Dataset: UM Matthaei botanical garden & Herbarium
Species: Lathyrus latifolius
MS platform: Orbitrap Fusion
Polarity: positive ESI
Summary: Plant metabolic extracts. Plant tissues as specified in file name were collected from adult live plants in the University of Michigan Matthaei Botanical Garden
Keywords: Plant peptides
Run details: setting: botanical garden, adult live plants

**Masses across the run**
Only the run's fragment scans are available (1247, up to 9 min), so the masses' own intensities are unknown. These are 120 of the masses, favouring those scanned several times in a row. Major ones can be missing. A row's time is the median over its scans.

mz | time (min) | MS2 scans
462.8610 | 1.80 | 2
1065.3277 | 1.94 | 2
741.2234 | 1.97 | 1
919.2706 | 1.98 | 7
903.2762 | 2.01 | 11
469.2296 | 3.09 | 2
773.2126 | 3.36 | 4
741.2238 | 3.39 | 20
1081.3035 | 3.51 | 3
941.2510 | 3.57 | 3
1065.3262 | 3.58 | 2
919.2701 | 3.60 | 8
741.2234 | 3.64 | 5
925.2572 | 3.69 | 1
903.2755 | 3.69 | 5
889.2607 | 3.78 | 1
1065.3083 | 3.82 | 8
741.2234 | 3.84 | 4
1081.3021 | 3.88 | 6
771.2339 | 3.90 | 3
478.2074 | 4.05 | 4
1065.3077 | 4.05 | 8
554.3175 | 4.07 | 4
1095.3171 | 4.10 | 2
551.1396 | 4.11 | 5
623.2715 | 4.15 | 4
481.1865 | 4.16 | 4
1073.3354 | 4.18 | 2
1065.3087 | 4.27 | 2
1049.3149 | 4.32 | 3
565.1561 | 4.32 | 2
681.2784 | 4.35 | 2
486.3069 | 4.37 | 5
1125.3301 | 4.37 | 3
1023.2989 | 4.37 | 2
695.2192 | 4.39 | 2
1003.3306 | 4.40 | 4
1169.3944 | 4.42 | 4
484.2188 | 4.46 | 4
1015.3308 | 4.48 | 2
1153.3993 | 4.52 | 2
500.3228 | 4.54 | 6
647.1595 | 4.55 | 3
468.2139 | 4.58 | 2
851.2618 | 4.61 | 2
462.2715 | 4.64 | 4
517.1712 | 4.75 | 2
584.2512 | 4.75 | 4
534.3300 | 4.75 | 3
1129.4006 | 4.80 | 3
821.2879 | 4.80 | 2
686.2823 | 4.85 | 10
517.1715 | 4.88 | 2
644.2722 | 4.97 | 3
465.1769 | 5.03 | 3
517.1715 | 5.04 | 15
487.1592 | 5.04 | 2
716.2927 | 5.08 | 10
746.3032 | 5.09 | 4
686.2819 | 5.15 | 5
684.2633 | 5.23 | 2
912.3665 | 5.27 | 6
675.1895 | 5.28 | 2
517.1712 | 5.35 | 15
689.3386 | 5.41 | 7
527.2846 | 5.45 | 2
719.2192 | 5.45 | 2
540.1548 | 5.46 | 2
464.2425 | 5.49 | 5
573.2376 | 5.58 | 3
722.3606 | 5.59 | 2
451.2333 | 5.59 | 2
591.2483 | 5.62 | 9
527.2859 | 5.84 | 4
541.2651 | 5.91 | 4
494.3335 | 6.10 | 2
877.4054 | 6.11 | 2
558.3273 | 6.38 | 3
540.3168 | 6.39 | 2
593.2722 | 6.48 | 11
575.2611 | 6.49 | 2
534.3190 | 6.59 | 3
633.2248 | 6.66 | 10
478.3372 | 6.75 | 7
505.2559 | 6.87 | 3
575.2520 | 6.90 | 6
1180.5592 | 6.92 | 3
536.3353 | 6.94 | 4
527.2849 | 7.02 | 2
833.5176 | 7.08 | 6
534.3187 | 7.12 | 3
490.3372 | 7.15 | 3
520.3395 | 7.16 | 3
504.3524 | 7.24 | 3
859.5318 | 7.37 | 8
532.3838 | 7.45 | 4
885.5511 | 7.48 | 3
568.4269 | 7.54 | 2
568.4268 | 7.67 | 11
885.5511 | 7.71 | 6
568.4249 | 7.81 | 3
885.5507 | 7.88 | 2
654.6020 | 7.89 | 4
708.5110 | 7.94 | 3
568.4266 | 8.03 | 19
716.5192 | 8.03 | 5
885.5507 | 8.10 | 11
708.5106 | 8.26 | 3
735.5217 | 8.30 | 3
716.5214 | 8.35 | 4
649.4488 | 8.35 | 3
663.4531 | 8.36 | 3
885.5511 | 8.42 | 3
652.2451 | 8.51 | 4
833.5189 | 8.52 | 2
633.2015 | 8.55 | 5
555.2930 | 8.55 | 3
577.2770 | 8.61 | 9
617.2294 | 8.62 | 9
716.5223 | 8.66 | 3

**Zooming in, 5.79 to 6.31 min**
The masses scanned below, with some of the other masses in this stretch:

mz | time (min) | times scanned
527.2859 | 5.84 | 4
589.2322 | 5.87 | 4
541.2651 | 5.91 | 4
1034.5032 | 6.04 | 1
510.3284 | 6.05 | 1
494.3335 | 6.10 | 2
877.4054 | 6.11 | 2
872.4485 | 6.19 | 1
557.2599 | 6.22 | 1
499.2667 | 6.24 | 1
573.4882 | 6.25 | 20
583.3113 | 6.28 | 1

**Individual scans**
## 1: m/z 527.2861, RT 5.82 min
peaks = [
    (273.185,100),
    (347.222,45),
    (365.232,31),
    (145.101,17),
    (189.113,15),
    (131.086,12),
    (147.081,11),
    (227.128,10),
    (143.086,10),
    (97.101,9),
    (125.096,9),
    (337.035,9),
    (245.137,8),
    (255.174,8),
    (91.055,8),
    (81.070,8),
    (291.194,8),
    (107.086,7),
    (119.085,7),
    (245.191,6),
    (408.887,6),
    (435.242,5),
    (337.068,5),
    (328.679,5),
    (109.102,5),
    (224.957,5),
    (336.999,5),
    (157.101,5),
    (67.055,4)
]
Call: The ion is C27H43O10+. (p = 0.93).
Peaks:
  67.055 C5H7+
  81.070 C6H9+
  91.055 C7H7+
  97.101 C7H13+
  107.086 C8H11+
  109.102 C8H13+
  119.085 C9H11+
  125.096 C8H13O+
  131.086 C10H11+
  143.086 C11H11+
  145.101 C11H13+
  147.081 C10H11O+
  157.101 C12H13+
  189.113 C9H17O4+
  227.128 C12H19O4+
  245.191 C17H25O+
  255.174 C18H23O+
  273.185 C18H25O2+
  347.222 C21H31O4+ (C6H12O6 lost)
  365.232 C21H33O5+ (C6H10O5 lost)

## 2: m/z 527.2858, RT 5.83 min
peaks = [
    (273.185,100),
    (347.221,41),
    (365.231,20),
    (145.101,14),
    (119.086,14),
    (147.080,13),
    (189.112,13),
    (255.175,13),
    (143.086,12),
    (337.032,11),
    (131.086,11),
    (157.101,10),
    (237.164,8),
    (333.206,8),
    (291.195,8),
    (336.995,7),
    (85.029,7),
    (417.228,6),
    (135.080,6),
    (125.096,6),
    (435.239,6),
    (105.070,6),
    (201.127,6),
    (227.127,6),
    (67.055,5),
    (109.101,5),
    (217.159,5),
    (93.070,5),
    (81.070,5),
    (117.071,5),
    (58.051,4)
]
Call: The ion is C27H43O10+. (p = 0.93).
Peaks:
  67.055 C5H7+
  81.070 C6H9+
  85.029 C4H5O2+
  93.070 C7H9+
  105.070 C8H9+
  109.101 C8H13+
  117.071 C9H9+
  119.086 C9H11+
  125.096 C8H13O+
  131.086 C10H11+
  135.080 C9H11O+
  143.086 C11H11+
  145.101 C11H13+
  147.080 C10H11O+
  157.101 C12H13+
  189.112 C9H17O4+
  201.127 C14H17O+
  217.159 C15H21O+
  227.127 C12H19O4+
  237.164 C18H21+
  255.175 C18H23O+
  273.185 C18H25O2+
  291.195 C18H27O3+
  333.206 C20H29O4+ (C7H14O6 lost)
  347.221 C21H31O4+ (C6H12O6 lost)
  365.231 C21H33O5+ (C6H10O5 lost)
  417.228 C24H33O6+
  435.239 C24H35O7+ (C3H8O3 lost)

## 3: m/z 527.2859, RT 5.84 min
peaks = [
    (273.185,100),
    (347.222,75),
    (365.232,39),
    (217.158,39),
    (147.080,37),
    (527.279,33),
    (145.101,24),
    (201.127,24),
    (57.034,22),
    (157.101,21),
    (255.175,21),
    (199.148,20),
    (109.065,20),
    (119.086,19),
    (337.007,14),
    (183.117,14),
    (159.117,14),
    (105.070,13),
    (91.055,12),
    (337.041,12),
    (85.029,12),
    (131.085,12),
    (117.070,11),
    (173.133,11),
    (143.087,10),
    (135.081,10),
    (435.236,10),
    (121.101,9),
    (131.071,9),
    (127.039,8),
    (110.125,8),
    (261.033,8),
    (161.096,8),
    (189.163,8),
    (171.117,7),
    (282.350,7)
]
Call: The ion is C27H43O10+. (p = 0.93).
Peaks:
  57.034 C3H5O+
  85.029 C4H5O2+
  91.055 C7H7+
  105.070 C8H9+
  109.065 C7H9O+
  117.070 C9H9+
  119.086 C9H11+
  121.101 C9H13+
  127.039 C6H7O3+
  131.071 C6H11O3+
  131.085 C10H11+
  135.081 C9H11O+
  143.087 C11H11+
  145.101 C11H13+
  147.080 C10H11O+
  157.101 C12H13+
  159.117 C12H15+
  161.096 C11H13O+
  171.117 C13H15+
  173.133 C13H17+
  183.117 C14H15+
  189.163 C14H21+
  199.148 C15H19+
  201.127 C14H17O+
  217.158 C15H21O+
  255.175 C18H23O+
  273.185 C18H25O2+
  347.222 C21H31O4+ (C6H12O6 lost)
  365.232 C21H33O5+ (C6H10O5 lost)

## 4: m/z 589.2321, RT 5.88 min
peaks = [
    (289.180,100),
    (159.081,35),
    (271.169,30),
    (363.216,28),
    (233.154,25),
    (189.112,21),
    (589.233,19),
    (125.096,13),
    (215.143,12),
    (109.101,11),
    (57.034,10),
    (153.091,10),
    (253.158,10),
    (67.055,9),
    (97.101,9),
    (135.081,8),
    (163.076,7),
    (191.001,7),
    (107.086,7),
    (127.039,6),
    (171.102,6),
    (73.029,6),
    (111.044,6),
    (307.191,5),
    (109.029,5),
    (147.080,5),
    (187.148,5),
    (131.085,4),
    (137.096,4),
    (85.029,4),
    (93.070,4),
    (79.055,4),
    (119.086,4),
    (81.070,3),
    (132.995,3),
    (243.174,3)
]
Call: Small ions: 111.044 C6H7O2+, 109.101 C8H13+, 109.029 C6H5O2+, 107.086 C8H11+, 97.101 C7H13+, 73.029 C3H5O2+, 67.055 C5H7+, 57.034 C3H5O+. No confident formula. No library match.

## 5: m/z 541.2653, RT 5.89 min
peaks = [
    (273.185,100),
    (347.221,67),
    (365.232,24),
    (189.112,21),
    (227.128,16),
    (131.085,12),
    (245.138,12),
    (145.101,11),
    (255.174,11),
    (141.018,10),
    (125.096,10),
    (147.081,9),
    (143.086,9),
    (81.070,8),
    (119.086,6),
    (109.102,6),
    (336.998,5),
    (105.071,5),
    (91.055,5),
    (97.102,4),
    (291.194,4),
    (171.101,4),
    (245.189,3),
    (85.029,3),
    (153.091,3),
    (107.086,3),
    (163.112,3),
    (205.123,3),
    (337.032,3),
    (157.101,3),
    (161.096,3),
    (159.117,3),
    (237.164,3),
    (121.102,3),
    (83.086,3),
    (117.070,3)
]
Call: Best ion formula, uncertain: C27H41O11+. (p = 0.83).
Peaks:
  81.070 C6H9+
  91.055 C7H7+
  97.102 C7H13+
  105.071 C8H9+
  109.102 C8H13+
  119.086 C9H11+
  125.096 C8H13O+
  131.085 C10H11+
  141.018 C6H5O4+
  143.086 C11H11+
  145.101 C11H13+
  147.081 C10H11O+
  189.112 C9H17O4+
  227.128 C12H19O4+
  245.138 C12H21O5+
  255.174 C18H23O+
  273.185 C18H25O2+
  347.221 C21H31O4+ (C6H10O7 lost)
  365.232 C21H33O5+ (C6H8O6 lost)

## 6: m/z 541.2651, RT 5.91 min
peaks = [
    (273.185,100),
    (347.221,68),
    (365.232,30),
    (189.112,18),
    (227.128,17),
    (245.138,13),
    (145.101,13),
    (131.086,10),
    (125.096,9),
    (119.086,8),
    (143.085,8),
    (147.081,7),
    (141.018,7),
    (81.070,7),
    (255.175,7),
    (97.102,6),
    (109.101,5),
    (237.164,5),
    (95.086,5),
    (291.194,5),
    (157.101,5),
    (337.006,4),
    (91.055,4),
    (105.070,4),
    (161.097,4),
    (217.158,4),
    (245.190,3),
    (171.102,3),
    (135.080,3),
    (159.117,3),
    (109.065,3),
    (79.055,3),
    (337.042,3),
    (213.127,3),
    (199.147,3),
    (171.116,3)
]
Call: Best ion formula, uncertain: C27H41O11+. (p = 0.83).
Peaks:
  81.070 C6H9+
  91.055 C7H7+
  95.086 C7H11+
  97.102 C7H13+
  109.101 C8H13+
  119.086 C9H11+
  125.096 C8H13O+
  131.086 C10H11+
  141.018 C6H5O4+
  143.085 C11H11+
  145.101 C11H13+
  147.081 C10H11O+
  157.101 C12H13+
  189.112 C9H17O4+
  227.128 C12H19O4+
  237.164 C18H21+
  245.138 C12H21O5+
  255.175 C18H23O+
  273.185 C18H25O2+
  347.221 C21H31O4+ (C6H10O7 lost)
  365.232 C21H33O5+ (C6H8O6 lost)

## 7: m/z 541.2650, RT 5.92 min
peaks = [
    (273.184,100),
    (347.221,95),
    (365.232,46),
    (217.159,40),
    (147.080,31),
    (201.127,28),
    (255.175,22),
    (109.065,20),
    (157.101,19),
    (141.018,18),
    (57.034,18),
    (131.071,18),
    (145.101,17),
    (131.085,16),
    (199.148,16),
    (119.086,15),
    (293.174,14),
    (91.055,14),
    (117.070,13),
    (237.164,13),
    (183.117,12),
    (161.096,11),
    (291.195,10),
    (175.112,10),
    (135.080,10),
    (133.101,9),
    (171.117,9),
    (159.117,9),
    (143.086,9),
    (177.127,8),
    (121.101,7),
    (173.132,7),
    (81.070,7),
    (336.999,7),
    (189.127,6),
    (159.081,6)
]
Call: Best ion formula, uncertain: C27H41O11+. (p = 0.83).
Peaks:
  57.034 C3H5O+
  81.070 C6H9+
  91.055 C7H7+
  109.065 C7H9O+
  117.070 C9H9+
  119.086 C9H11+
  121.101 C9H13+
  131.071 C6H11O3+
  131.085 C10H11+
  133.101 C10H13+
  135.080 C9H11O+
  141.018 C6H5O4+
  143.086 C11H11+
  145.101 C11H13+
  147.080 C10H11O+
  157.101 C12H13+
  159.081 C11H11O+
  159.117 C12H15+
  161.096 C11H13O+
  171.117 C13H15+
  173.132 C13H17+
  175.112 C12H15O+
  177.127 C12H17O+
  183.117 C14H15+
  199.148 C15H19+
  201.127 C14H17O+
  217.159 C15H21O+
  237.164 C18H21+
  255.175 C18H23O+
  273.184 C18H25O2+
  291.195 C18H27O3+
  347.221 C21H31O4+ (C6H10O7 lost)
  365.232 C21H33O5+ (C6H8O6 lost)

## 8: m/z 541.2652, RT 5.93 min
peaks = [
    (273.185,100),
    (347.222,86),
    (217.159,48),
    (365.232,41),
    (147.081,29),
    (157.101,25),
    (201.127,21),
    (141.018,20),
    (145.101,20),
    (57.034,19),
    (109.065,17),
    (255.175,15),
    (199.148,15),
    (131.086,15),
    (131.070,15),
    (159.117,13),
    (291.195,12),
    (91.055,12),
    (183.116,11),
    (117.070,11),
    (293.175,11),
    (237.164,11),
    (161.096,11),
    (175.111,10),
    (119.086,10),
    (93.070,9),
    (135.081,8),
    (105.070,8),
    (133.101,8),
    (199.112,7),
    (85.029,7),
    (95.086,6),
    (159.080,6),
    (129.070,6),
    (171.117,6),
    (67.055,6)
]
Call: Best ion formula, uncertain: C27H41O11+. (p = 0.83).
Peaks:
  57.034 C3H5O+
  67.055 C5H7+
  85.029 C4H5O2+
  91.055 C7H7+
  93.070 C7H9+
  95.086 C7H11+
  105.070 C8H9+
  109.065 C7H9O+
  117.070 C9H9+
  119.086 C9H11+
  129.070 C10H9+
  131.070 C6H11O3+
  131.086 C10H11+
  133.101 C10H13+
  135.081 C9H11O+
  141.018 C6H5O4+
  145.101 C11H13+
  147.081 C10H11O+
  157.101 C12H13+
  159.080 C11H11O+
  159.117 C12H15+
  161.096 C11H13O+
  171.117 C13H15+
  175.111 C12H15O+
  183.116 C14H15+
  199.112 C14H15O+
  199.148 C15H19+
  201.127 C14H17O+
  217.159 C15H21O+
  237.164 C18H21+
  255.175 C18H23O+
  273.185 C18H25O2+
  291.195 C18H27O3+
  293.175 C17H25O4+
  347.222 C21H31O4+ (C6H10O7 lost)
  365.232 C21H33O5+ (C6H8O6 lost)

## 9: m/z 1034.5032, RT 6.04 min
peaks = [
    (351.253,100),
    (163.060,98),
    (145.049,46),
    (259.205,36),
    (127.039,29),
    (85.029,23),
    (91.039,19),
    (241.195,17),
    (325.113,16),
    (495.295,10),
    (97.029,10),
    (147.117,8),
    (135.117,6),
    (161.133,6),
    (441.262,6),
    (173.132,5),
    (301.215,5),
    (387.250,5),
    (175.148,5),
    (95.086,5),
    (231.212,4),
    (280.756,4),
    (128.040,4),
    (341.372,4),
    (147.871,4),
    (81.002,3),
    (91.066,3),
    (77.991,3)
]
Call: Small ions: 173.132 C13H17+, 161.133 C12H17+, 147.117 C11H15+, 135.117 C10H15+, 97.029 C5H5O2+, 91.039 C3H7O3+, 85.029 C4H5O2+. No confident formula. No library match.

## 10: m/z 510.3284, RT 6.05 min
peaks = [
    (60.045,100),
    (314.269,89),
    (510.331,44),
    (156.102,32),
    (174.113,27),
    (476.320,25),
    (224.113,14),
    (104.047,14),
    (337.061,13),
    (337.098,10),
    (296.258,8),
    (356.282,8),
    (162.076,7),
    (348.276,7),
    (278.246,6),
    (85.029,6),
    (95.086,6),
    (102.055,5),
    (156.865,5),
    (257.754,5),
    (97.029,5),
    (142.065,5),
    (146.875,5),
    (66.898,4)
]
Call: Small ions: 102.055 C4H8NO2+, 95.086 C7H11+, 85.029 C4H5O2+, 60.045 C2H6NO+. Ranked ion formulas (unconfirmed): C24H48NO10+ 0.19. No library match.

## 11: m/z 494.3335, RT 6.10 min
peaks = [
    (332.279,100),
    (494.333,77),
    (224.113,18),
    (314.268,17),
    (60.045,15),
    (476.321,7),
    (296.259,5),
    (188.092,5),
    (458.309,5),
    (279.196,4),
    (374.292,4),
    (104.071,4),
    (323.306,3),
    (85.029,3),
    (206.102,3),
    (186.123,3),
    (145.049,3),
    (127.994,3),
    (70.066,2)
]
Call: Ion C24H48NO9+, likely [M+H]+ of C24H47NO9; structure open. (p = 0.95).
Peaks:
  60.045 C2H6NO+
  188.092 C8H14NO4+
  224.113 C8H18NO6+
  296.259 C18H34NO2+ (C6H14O7 lost)
  332.279 C18H38NO4+ (C6H10O5 lost)
  476.321 C24H46NO8+ (H2O lost)
  494.333 precursor

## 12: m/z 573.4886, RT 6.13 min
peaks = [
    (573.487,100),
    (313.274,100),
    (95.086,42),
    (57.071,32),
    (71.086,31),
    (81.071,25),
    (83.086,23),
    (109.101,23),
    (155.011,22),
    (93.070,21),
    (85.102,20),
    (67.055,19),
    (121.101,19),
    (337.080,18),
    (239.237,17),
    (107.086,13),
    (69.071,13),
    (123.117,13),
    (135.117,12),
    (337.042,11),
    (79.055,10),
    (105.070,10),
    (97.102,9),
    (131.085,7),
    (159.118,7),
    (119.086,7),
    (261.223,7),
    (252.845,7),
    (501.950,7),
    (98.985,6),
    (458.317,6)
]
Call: Best ion formula, uncertain: C37H65O4+. (p = 0.88).
Peaks:
  57.071 C4H9+
  67.055 C5H7+
  69.071 C5H9+
  71.086 C5H11+
  79.055 C6H7+
  81.071 C6H9+
  83.086 C6H11+
  85.102 C6H13+
  93.070 C7H9+
  95.086 C7H11+
  97.102 C7H13+
  105.070 C8H9+
  107.086 C8H11+
  109.101 C8H13+
  119.086 C9H11+
  121.101 C9H13+
  123.117 C9H15+
  131.085 C10H11+
  135.117 C10H15+
  159.118 C12H15+
  239.237 C16H31O+
  313.274 C19H37O3+
  573.487 precursor

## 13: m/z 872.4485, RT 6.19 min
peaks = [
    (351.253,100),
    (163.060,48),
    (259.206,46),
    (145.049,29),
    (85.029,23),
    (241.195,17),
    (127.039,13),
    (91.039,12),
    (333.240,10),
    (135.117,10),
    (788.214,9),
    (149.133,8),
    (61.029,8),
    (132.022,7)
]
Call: Small ions: 149.133 C11H17+, 135.117 C10H15+, 91.039 C3H7O3+, 85.029 C4H5O2+, 61.029 C2H5O2+. No confident formula. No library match.

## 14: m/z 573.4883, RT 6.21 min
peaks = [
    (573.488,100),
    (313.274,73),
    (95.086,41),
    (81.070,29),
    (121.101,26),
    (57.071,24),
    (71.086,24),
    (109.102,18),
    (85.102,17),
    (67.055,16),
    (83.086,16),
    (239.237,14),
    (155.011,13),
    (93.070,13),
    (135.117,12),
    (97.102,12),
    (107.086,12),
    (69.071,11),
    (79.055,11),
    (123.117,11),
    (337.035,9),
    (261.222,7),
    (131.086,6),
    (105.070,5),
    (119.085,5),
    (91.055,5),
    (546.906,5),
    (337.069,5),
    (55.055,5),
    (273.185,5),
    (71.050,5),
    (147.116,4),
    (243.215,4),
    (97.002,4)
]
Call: Best ion formula, uncertain: C37H65O4+. (p = 0.88).
Peaks:
  55.055 C4H7+
  57.071 C4H9+
  67.055 C5H7+
  69.071 C5H9+
  71.050 C4H7O+
  71.086 C5H11+
  79.055 C6H7+
  81.070 C6H9+
  83.086 C6H11+
  85.102 C6H13+
  91.055 C7H7+
  93.070 C7H9+
  95.086 C7H11+
  97.102 C7H13+
  105.070 C8H9+
  107.086 C8H11+
  109.102 C8H13+
  119.085 C9H11+
  121.101 C9H13+
  123.117 C9H15+
  131.086 C10H11+
  135.117 C10H15+
  239.237 C16H31O+
  261.222 C18H29O+
  273.185 C18H25O2+
  313.274 C19H37O3+
  573.488 precursor

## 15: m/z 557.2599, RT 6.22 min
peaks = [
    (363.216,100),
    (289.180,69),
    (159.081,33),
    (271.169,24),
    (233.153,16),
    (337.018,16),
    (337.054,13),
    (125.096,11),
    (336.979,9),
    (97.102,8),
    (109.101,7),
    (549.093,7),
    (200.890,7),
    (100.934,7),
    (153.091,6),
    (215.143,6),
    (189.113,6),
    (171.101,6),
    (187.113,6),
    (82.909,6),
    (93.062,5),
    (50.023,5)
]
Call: Ion C27H41O12+, likely [M+H]+ of C27H40O12; structure open. (p = 0.87).
Peaks:
  97.102 C7H13+
  109.101 C8H13+
  125.096 C8H13O+
  153.091 C9H13O2+
  159.081 C11H11O+
  187.113 C13H15O+
  189.113 C9H17O4+
  215.143 C15H19O+
  271.169 C18H23O2+
  289.180 C18H25O3+
  363.216 C21H31O5+ (C6H10O7 lost)

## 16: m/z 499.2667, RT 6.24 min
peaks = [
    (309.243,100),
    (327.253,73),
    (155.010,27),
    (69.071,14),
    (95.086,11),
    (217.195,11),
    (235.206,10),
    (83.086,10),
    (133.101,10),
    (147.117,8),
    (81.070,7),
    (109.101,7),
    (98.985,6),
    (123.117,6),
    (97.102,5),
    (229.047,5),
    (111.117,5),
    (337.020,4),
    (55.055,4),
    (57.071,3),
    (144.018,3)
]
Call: A weak lead: LPG 16:1;O, C22H43O10P, [M+H]+. (p = 0.51).
Peaks:
  69.071 C5H9+
  81.070 C6H9+
  83.086 C6H11+
  95.086 C7H11+
  97.102 C7H13+
  98.985 H4O4P+
  109.101 C8H13+
  111.117 C8H15+
  123.117 C9H15+
  133.101 C10H13+
  147.117 C11H15+
  155.010 C3H8O5P+
  217.195 C16H25+
  229.047 C6H14O7P+
  235.206 C16H27O+
  309.243 C19H33O3+
  327.253 C19H35O4+ (C3H9O6P lost)

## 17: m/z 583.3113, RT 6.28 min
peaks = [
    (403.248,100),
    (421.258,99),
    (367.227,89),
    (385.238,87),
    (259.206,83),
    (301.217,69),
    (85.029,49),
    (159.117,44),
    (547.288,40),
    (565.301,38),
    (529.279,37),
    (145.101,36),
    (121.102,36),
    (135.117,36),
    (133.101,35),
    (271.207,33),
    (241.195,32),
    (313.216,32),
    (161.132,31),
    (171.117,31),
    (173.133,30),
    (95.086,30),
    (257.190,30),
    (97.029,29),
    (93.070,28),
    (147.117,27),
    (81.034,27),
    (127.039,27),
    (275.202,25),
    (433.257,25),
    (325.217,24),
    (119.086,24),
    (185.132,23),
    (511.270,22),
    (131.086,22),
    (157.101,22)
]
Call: The ion is C30H47O11+. (p = 0.92).
Peaks:
  81.034 C5H5O+
  85.029 C4H5O2+
  93.070 C7H9+
  95.086 C7H11+
  97.029 C5H5O2+
  119.086 C9H11+
  121.102 C9H13+
  127.039 C6H7O3+
  131.086 C10H11+
  133.101 C10H13+
  135.117 C10H15+
  145.101 C11H13+
  147.117 C11H15+
  157.101 C12H13+
  159.117 C12H15+
  161.132 C12H17+
  171.117 C13H15+
  173.133 C13H17+
  185.132 C14H17+
  241.195 C18H25+
  257.190 C18H25O+
  259.206 C18H27O+
  271.207 C19H27O+
  275.202 C18H27O2+
  301.217 C20H29O2+
  313.216 C21H29O2+
  325.217 C22H29O2+
  385.238 C24H33O4+ (C6H14O7 lost)
  403.248 C24H35O5+ (C6H12O6 lost)
  421.258 C24H37O6+ (C6H10O5 lost)
  433.257 C25H37O6+ (C5H10O5 lost)
  511.270 C30H39O7+
  529.279 C30H41O8+ (3 H2O lost)
  565.301 C30H45O10+ (H2O lost)

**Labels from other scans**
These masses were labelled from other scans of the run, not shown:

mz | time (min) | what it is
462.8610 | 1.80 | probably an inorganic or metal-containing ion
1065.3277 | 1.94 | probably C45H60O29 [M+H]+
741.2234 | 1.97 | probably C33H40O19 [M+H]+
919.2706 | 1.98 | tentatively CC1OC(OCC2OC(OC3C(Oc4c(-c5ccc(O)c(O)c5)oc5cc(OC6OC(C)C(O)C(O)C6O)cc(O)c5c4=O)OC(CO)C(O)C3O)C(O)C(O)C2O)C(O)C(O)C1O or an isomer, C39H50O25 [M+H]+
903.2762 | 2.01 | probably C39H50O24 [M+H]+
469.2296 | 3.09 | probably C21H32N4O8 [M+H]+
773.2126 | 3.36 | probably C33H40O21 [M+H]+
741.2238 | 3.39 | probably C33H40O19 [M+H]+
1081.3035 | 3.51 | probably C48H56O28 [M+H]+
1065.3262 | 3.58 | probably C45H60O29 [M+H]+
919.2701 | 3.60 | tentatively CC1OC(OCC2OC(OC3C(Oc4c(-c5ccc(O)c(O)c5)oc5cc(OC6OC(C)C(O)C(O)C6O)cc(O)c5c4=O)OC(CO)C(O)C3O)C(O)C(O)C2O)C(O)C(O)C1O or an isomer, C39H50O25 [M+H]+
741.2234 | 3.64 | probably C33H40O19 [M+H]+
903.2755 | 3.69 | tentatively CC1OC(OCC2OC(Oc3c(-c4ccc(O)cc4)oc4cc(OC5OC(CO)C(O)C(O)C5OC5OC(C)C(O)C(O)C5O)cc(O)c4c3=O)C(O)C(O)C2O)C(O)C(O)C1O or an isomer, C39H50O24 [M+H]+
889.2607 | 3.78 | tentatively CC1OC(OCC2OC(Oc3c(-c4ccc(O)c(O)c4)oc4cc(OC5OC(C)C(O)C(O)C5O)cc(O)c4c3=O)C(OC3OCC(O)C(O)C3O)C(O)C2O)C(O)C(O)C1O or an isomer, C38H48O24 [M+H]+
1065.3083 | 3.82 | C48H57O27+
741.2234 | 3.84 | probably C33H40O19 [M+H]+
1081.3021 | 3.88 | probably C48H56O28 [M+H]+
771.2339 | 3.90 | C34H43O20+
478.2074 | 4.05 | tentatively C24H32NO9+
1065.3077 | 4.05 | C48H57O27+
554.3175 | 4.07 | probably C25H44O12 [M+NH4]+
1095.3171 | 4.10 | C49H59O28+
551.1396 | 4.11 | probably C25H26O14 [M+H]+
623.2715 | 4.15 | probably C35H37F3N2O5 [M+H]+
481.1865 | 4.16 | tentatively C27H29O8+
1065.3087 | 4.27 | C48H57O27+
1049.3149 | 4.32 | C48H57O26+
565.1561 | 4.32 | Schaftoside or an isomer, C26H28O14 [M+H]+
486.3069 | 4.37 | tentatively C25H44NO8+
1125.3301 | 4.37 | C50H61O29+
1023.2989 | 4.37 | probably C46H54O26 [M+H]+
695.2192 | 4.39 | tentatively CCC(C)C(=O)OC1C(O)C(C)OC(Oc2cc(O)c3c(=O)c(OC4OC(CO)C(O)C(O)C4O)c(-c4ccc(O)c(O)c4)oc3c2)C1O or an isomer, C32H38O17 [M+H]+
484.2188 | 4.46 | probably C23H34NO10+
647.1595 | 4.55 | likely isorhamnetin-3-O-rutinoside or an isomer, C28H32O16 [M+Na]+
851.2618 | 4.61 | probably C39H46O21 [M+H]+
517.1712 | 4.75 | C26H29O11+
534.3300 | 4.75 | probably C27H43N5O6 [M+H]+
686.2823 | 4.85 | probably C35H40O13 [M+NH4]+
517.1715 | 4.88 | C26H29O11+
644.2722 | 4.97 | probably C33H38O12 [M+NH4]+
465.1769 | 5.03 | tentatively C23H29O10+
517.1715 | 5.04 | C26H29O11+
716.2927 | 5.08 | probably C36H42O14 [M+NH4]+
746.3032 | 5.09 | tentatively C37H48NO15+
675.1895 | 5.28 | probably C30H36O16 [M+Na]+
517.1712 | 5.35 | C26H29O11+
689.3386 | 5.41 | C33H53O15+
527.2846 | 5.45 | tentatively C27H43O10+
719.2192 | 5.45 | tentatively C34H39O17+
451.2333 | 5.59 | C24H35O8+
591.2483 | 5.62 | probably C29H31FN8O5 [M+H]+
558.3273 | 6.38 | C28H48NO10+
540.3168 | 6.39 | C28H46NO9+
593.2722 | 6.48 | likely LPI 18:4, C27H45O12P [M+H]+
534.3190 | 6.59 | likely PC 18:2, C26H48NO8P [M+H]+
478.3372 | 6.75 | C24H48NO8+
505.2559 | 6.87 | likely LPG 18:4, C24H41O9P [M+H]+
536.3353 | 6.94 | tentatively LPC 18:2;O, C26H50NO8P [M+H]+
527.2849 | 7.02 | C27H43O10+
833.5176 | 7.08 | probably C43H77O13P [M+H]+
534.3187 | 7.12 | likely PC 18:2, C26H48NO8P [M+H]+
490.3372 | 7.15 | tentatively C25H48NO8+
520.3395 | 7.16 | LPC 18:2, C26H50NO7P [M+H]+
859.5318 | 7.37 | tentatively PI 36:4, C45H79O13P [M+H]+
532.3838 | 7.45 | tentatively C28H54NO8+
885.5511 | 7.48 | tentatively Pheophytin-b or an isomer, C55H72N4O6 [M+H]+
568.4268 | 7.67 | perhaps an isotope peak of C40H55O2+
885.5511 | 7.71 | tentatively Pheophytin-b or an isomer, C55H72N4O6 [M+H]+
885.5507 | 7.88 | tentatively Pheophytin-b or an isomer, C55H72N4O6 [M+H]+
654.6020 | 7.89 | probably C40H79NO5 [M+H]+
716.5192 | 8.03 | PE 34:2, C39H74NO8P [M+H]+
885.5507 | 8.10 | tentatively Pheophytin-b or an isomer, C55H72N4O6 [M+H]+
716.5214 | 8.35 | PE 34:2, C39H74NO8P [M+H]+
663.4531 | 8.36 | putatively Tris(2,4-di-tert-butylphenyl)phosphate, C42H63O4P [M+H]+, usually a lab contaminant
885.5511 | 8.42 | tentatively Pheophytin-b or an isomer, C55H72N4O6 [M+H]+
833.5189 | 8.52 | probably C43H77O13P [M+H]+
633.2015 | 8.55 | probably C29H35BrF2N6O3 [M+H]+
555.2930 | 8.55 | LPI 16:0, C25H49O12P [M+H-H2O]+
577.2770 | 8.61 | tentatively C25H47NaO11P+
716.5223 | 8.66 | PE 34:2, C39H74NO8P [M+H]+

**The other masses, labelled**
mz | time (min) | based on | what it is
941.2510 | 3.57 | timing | probably [M+Na]+ of the molecule that gives 919.2701 (C39H50O25)
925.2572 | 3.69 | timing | probably [M+Na]+ of the molecule that gives 903.2755 (C39H50O24)
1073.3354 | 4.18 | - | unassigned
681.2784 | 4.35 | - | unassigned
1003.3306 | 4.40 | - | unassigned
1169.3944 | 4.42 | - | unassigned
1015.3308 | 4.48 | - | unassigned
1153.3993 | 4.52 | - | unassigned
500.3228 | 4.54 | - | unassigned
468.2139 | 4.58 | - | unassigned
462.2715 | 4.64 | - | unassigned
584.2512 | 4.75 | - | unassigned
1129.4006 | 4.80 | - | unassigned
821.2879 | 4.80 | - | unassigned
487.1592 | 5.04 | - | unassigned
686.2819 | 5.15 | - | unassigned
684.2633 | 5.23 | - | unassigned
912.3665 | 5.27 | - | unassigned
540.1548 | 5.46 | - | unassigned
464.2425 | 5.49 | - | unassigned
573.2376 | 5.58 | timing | probably [M+H-H2O]+ of the molecule that gives 591.2483 (C29H31FN8O5)
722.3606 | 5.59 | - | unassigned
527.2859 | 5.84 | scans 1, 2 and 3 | C27H43O10+
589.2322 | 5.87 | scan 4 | unassigned
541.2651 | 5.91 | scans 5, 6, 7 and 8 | tentatively C27H41O11+
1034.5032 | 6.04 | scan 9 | unassigned
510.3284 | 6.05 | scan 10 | unassigned
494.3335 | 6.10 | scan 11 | probably C24H47NO9 [M+H]+
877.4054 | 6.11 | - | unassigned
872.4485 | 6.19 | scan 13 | unassigned
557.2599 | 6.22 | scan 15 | probably C27H40O12 [M+H]+
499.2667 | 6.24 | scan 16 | tentatively LPG 16:1;O, C22H43O10P [M+H]+
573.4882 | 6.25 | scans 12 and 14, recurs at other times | tentatively C37H65O4+ (perhaps background, or a peak's tail)
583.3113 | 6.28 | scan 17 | C30H47O11+
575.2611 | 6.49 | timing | probably [M+H-H2O]+ of the molecule that gives 593.2722 (likely LPI 18:4)
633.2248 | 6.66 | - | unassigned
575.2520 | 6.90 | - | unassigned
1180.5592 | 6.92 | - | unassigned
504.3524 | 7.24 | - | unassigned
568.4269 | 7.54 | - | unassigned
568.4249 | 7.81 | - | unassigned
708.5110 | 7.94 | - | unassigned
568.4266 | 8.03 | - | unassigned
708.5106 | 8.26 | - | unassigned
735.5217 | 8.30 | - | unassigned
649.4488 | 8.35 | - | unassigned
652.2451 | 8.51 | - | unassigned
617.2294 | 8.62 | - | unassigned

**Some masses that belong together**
- At 3.60 min, 2 masses probably come from one molecule, tentatively CC1OC(OCC2OC(OC3C(Oc4c(-c5ccc(O)c(O)c5)oc5cc(OC6OC(C)C(O)C(O)C6O)cc(O)c5c4=O)OC(CO)C(O)C3O)C(O)C(O)C2O)C(O)C(O)C1O or an isomer (C39H50O25): 919.2701 [M+H]+ and 941.2510 [M+Na]+.
- At 3.69 min, 2 masses probably come from one molecule, tentatively CC1OC(OCC2OC(Oc3c(-c4ccc(O)cc4)oc4cc(OC5OC(CO)C(O)C(O)C5OC5OC(C)C(O)C(O)C5O)cc(O)c4c3=O)C(O)C(O)C2O)C(O)C(O)C1O or an isomer (C39H50O24): 903.2755 [M+H]+ and 925.2572 [M+Na]+.
- At 5.62 min, 2 masses probably come from one molecule, C29H31FN8O5: 591.2483 [M+H]+ and 573.2376 [M+H-H2O]+.
- At 6.48 min, 2 masses probably come from one molecule, likely LPI 18:4 (C27H45O12P): 593.2722 [M+H]+ and 575.2611 [M+H-H2O]+.